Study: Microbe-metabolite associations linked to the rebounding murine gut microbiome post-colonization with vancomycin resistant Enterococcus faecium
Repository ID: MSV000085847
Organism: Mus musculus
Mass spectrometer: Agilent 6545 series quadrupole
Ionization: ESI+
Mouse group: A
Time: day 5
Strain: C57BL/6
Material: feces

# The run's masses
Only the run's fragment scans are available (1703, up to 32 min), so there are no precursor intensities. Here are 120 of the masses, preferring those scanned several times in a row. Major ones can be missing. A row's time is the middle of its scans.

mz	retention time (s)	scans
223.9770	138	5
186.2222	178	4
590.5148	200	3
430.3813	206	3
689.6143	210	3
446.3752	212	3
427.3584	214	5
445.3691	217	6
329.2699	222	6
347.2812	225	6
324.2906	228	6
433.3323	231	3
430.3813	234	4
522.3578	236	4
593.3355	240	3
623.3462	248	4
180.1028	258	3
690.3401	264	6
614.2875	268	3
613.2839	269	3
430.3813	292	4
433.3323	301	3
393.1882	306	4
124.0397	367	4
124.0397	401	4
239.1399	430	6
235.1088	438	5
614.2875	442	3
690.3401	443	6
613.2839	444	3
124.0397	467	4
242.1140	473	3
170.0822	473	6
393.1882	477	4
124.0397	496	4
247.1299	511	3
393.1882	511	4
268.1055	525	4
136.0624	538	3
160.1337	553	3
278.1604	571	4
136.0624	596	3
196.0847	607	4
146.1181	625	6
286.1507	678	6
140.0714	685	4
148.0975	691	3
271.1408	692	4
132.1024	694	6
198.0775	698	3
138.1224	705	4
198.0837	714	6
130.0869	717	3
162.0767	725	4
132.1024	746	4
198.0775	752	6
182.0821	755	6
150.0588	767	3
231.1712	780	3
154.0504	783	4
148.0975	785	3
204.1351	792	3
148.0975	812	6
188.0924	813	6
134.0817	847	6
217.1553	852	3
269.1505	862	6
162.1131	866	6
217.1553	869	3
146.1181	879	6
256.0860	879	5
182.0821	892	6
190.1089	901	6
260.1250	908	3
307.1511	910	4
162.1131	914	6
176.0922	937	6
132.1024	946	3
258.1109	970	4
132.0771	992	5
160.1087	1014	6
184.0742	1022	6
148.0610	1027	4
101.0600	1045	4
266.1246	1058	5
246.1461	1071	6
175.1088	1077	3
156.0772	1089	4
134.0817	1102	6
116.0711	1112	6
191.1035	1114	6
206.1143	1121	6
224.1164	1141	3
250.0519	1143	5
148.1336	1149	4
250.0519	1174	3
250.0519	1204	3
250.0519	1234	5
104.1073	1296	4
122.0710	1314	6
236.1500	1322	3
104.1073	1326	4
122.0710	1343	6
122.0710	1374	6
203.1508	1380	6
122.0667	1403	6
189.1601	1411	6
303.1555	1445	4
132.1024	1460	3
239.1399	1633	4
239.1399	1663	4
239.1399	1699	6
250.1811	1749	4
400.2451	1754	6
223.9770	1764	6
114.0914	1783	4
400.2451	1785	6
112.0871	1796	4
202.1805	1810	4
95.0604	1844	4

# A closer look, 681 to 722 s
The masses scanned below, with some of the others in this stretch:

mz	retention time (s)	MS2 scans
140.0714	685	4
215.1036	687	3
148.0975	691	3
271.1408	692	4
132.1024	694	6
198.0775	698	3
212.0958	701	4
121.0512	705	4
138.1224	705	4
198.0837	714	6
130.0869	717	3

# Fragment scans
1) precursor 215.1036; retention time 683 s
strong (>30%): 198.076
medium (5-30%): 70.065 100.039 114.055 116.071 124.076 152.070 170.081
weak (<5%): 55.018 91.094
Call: C9H15N2O4+; most likely C9H14N2O4 as [M+H]+. No structure assigned. Class: Carboxylic acids and derivatives.
Peak formulas, by exact mass: 198.076 C9H12NO4+; 170.081 C8H12NO3+; 152.070 C8H10NO2+; 124.076 C7H10NO+; 116.071 C5H10NO2+; 114.055 C5H8NO2+; 100.039 C4H6NO2+; 70.065 C4H8N+
Possible structures for C9H14N2O4 [M+H]+ (probability): NC(=O)CCC(=O)N1CCCC1C(=O)O (in silico) 0.22; not listed 0.78

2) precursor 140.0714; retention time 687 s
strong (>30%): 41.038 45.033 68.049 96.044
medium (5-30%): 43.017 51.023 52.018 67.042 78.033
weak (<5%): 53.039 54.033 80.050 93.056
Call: The ion is C7H10NO2+.
Peak formulas, by exact mass: 96.044 C5H6NO+; 78.033 C5H4N+; 68.049 C4H6N+; 53.039 C4H5+; 52.018 C3H2N+; 51.023 C4H3+; 45.033 C2H5O+; 43.017 C2H3O+; 41.038 C3H5+
Possible structures for C7H10NO2 [M]+ (probability): 1-(2-hydroxyethyl)pyridin-1-ium-3-ol, OCC[n+]1cccc(O)c1 0.18; not listed 0.82

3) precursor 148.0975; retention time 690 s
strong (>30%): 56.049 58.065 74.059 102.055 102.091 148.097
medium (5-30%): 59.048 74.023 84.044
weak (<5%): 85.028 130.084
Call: The ion is C6H14NO3+. Class: Carboxylic acids and derivatives.
Peak formulas, by exact mass: 148.097 C6H14NO3+ precursor; 102.091 C5H12NO+; 102.055 C4H8NO2+; 84.044 C4H6NO+; 74.059 C3H8NO+; 74.023 C2H4NO2+; 59.048 C3H7O+; 58.065 C3H8N+; 56.049 C3H6N+

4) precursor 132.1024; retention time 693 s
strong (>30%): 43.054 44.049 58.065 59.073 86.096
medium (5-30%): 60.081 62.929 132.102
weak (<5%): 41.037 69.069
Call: [M+H]+ of C6H13NO2; a weak lead is Leucine, CC(C)CC(N)C(=O)O or something close to it. Class: Carboxylic acids and derivatives.
Peak formulas, by exact mass: 132.102 C6H14NO2+ precursor; 86.096 C5H12N+; 60.081 C3H10N+; 58.065 C3H8N+; 44.049 C2H6N+; 43.054 C3H7+

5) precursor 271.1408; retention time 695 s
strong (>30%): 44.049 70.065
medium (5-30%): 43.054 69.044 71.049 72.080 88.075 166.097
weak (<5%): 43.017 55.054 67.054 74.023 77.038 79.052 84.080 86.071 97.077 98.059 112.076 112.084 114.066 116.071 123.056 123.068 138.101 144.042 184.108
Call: C11H19N4O4+; most likely C11H18N4O4 as [M+H]+. No structure assigned. Class: Carboxylic acids and derivatives.
Peak formulas, by exact mass: 166.097 C8H12N3O+; 98.059 C5H8NO+; 88.075 C4H10NO+; 84.080 C5H10N+; 74.023 C2H4NO2+; 72.080 C4H10N+; 71.049 C4H7O+; 70.065 C4H8N+; 69.044 C3H5N2+; 44.049 C2H6N+; 43.054 C3H7+; 43.017 C2H3O+
Possible structures for C11H18N4O4 [M+H]+ (probability): CC(=O)NC(CCCN=C1NC(=O)C(C)N1)C(=O)O (in silico) 0.22; not listed 0.78

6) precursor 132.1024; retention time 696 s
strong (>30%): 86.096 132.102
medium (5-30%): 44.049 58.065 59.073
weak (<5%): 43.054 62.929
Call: Likely Leucine, CC(C)CC(N)C(=O)O or a close isomer (C6H13NO2, [M+H]+). Class: Carboxylic acids and derivatives.
Peak formulas, by exact mass: 132.102 C6H14NO2+ precursor; 86.096 C5H12N+; 58.065 C3H8N+; 44.049 C2H6N+

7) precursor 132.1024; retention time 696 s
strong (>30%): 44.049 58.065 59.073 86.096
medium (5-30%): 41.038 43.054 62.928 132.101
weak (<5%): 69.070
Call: [M+H]+ of C6H13NO2; a weak lead is Leucine, CC(C)CC(N)C(=O)O or something close to it. Class: Carboxylic acids and derivatives.
Peak formulas, by exact mass: 132.101 C6H14NO2+ precursor; 86.096 C5H12N+; 69.070 C5H9+; 58.065 C3H8N+; 44.049 C2H6N+; 43.054 C3H7+; 41.038 C3H5+

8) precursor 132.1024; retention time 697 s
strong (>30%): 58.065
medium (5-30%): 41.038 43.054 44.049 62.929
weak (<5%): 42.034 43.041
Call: [M+H]+ of C6H13NO2; a weak lead is Leucine, CC(C)CC(N)C(=O)O or something close to it. Class: Carboxylic acids and derivatives.
Peak formulas, by exact mass: 58.065 C3H8N+; 44.049 C2H6N+; 43.054 C3H7+; 42.034 C2H4N+; 41.038 C3H5+

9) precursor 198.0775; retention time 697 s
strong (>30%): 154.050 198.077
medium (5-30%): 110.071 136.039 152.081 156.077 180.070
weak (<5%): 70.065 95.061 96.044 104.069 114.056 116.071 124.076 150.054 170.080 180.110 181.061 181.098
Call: Small ions: 124.076 C7H10NO+, 110.071 C5H8N3+, 70.065 C4H8N+. Possible markers: 110.071 (histidine immonium). Formula: undetermined. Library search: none.

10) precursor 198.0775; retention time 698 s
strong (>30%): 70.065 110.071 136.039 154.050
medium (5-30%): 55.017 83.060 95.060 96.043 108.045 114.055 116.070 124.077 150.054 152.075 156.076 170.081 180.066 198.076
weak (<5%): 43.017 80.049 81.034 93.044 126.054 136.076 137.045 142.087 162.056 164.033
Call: Losses from the precursor: H2O to 180.066, CO to 170.081, C2H2O3 to 124.077. Small ions: 170.081 C8H12NO3+, 154.050 C7H8NO3+, 116.070 C5H10NO2+, 114.055 C5H8NO2+, 110.071 C5H8N3+, 108.045 C6H6NO+, 95.060 C5H7N2+, 83.060 C4H7N2+, 70.065 C4H8N+. Possible markers: 110.071 (histidine immonium), 70.065 (proline immonium). Formula: undetermined. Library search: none.

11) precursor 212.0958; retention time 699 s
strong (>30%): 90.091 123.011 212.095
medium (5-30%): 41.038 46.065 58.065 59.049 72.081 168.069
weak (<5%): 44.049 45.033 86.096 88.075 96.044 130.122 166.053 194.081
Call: The ion is C7H18NO4S+. Class: Organic sulfonic acids and derivatives.
Peak formulas, by exact mass: 212.095 C7H18NO4S+ precursor; 168.069 C5H14NO3S+; 123.011 C3H7O3S+; 90.091 C4H12NO+; 88.075 C4H10NO+; 86.096 C5H12N+; 72.081 C4H10N+; 59.049 C3H7O+; 58.065 C3H8N+; 46.065 C2H8N+; 45.033 C2H5O+; 41.038 C3H5+

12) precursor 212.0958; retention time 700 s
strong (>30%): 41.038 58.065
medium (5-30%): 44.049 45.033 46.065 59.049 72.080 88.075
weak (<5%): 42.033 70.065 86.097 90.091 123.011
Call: [M]+ of C7H18NO4S, probably C[N+](C)(CCO)CCCS(=O)(=O)[O-]. Class: Organic sulfonic acids and derivatives.
Peak formulas, by exact mass: 88.075 C4H10NO+; 72.080 C4H10N+; 70.065 C4H8N+; 59.049 C3H7O+; 58.065 C3H8N+ dimethyliminium; 46.065 C2H8N+; 45.033 C2H5O+; 44.049 C2H6N+; 42.033 C2H4N+; 41.038 C3H5+
Possible structures for C7H17NO4S [M]+ (probability): C[N+](C)(CCO)CCCS(=O)(=O)[O-] 0.81; not listed 0.19

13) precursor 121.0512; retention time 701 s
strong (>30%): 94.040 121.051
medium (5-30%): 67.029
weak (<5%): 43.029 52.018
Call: [M+H]+ of C5H4N4, probably Purine, c1ncc2nc[nH]c2n1.
Peak formulas, by exact mass: 121.051 C5H5N4+ precursor; 94.040 C4H4N3+; 67.029 C3H3N2+; 52.018 C3H2N+
Possible structures for C5H4N4 [M+H]+ (probability): Purine, c1ncc2nc[nH]c2n1 0.86; not listed 0.14

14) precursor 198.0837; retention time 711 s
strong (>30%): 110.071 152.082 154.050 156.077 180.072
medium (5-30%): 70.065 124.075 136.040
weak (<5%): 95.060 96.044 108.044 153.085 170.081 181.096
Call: Losses from the precursor: H2O to 180.072. Small ions: 124.075 C7H10NO+, 70.065 C4H8N+. Formula: undetermined. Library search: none.

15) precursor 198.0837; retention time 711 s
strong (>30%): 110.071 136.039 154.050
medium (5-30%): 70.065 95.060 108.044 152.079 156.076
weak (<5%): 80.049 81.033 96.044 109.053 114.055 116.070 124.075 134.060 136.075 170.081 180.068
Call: Small ions: 156.076 C6H10N3O2+, 70.065 C4H8N+. Formula: undetermined. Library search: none.

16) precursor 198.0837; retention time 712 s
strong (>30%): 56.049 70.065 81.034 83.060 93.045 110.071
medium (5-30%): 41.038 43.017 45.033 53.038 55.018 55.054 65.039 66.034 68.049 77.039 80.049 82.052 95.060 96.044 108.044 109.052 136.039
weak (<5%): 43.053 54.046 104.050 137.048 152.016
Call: Small ions: 83.060 C4H7N2+, 70.065 C4H8N+, 56.049 C3H6N+, 43.017 C2H3O+. Possible markers: 70.065 (proline immonium). Formula: undetermined. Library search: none.

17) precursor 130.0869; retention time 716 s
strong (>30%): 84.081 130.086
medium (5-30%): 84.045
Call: C6H12NO2+; most likely C6H11NO2 as [M+H]+. No structure assigned. Class: Carboxylic acids and derivatives.
Peak formulas, by exact mass: 130.086 C6H12NO2+ precursor; 84.081 C5H10N+; 84.045 C4H6NO+
Possible structures for C6H11NO2 [M+H]+ (probability): Pipecolic acid, O=C(O)C1CCCCN1 0.37; not listed 0.63

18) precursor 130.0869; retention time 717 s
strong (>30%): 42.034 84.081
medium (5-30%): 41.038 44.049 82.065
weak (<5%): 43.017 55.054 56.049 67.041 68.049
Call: Tentatively N-Methyl-L-proline, CN1CCCC1C(=O)O (C6H11NO2, [M+H]+).
Peak formulas, by exact mass: 84.081 C5H10N+; 82.065 C5H8N+; 44.049 C2H6N+; 42.034 C2H4N+; 41.038 C3H5+
Possible structures for C6H11NO2 [M+H]+ (probability): N-Methyl-L-proline, CN1CCCC1C(=O)O 0.54; not listed 0.46

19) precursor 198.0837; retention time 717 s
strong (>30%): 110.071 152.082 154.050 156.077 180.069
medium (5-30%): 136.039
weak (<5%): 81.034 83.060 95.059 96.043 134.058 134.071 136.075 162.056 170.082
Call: Formula: undetermined. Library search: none.

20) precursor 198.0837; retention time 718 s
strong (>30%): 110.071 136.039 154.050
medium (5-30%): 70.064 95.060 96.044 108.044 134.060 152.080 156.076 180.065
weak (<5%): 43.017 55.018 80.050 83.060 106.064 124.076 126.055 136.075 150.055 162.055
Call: Small ions: 156.076 C6H10N3O2+. Formula: undetermined. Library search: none.

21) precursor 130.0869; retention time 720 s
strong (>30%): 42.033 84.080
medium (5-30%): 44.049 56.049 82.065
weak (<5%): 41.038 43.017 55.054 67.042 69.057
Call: Tentatively N-Methyl-L-proline, CN1CCCC1C(=O)O (C6H11NO2, [M+H]+).
Peak formulas, by exact mass: 84.080 C5H10N+; 82.065 C5H8N+; 56.049 C3H6N+; 44.049 C2H6N+; 42.033 C2H4N+
Possible structures for C6H11NO2 [M+H]+ (probability): N-Methyl-L-proline, CN1CCCC1C(=O)O 0.54; not listed 0.46

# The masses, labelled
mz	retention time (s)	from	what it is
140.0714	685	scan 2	C7H10NO2+
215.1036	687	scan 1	probably C9H14N2O4 [M+H]+
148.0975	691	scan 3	C6H14NO3+
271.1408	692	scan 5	probably C11H18N4O4 [M+H]+
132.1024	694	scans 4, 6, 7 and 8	likely Leucine or an isomer, C6H13NO2 [M+H]+
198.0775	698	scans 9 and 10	not assigned
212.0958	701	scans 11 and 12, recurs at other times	likely C[N+](C)(CCO)CCCS(=O)(=O)[O-], C7H18NO4S [M]+, usually a lab contaminant (perhaps background, or a peak's tail)
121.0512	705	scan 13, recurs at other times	likely Purine, C5H4N4 [M+H]+ (perhaps background, or a peak's tail)
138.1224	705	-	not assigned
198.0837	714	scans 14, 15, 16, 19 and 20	not assigned
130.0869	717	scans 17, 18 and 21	tentatively N-Methyl-L-proline, C6H11NO2 [M+H]+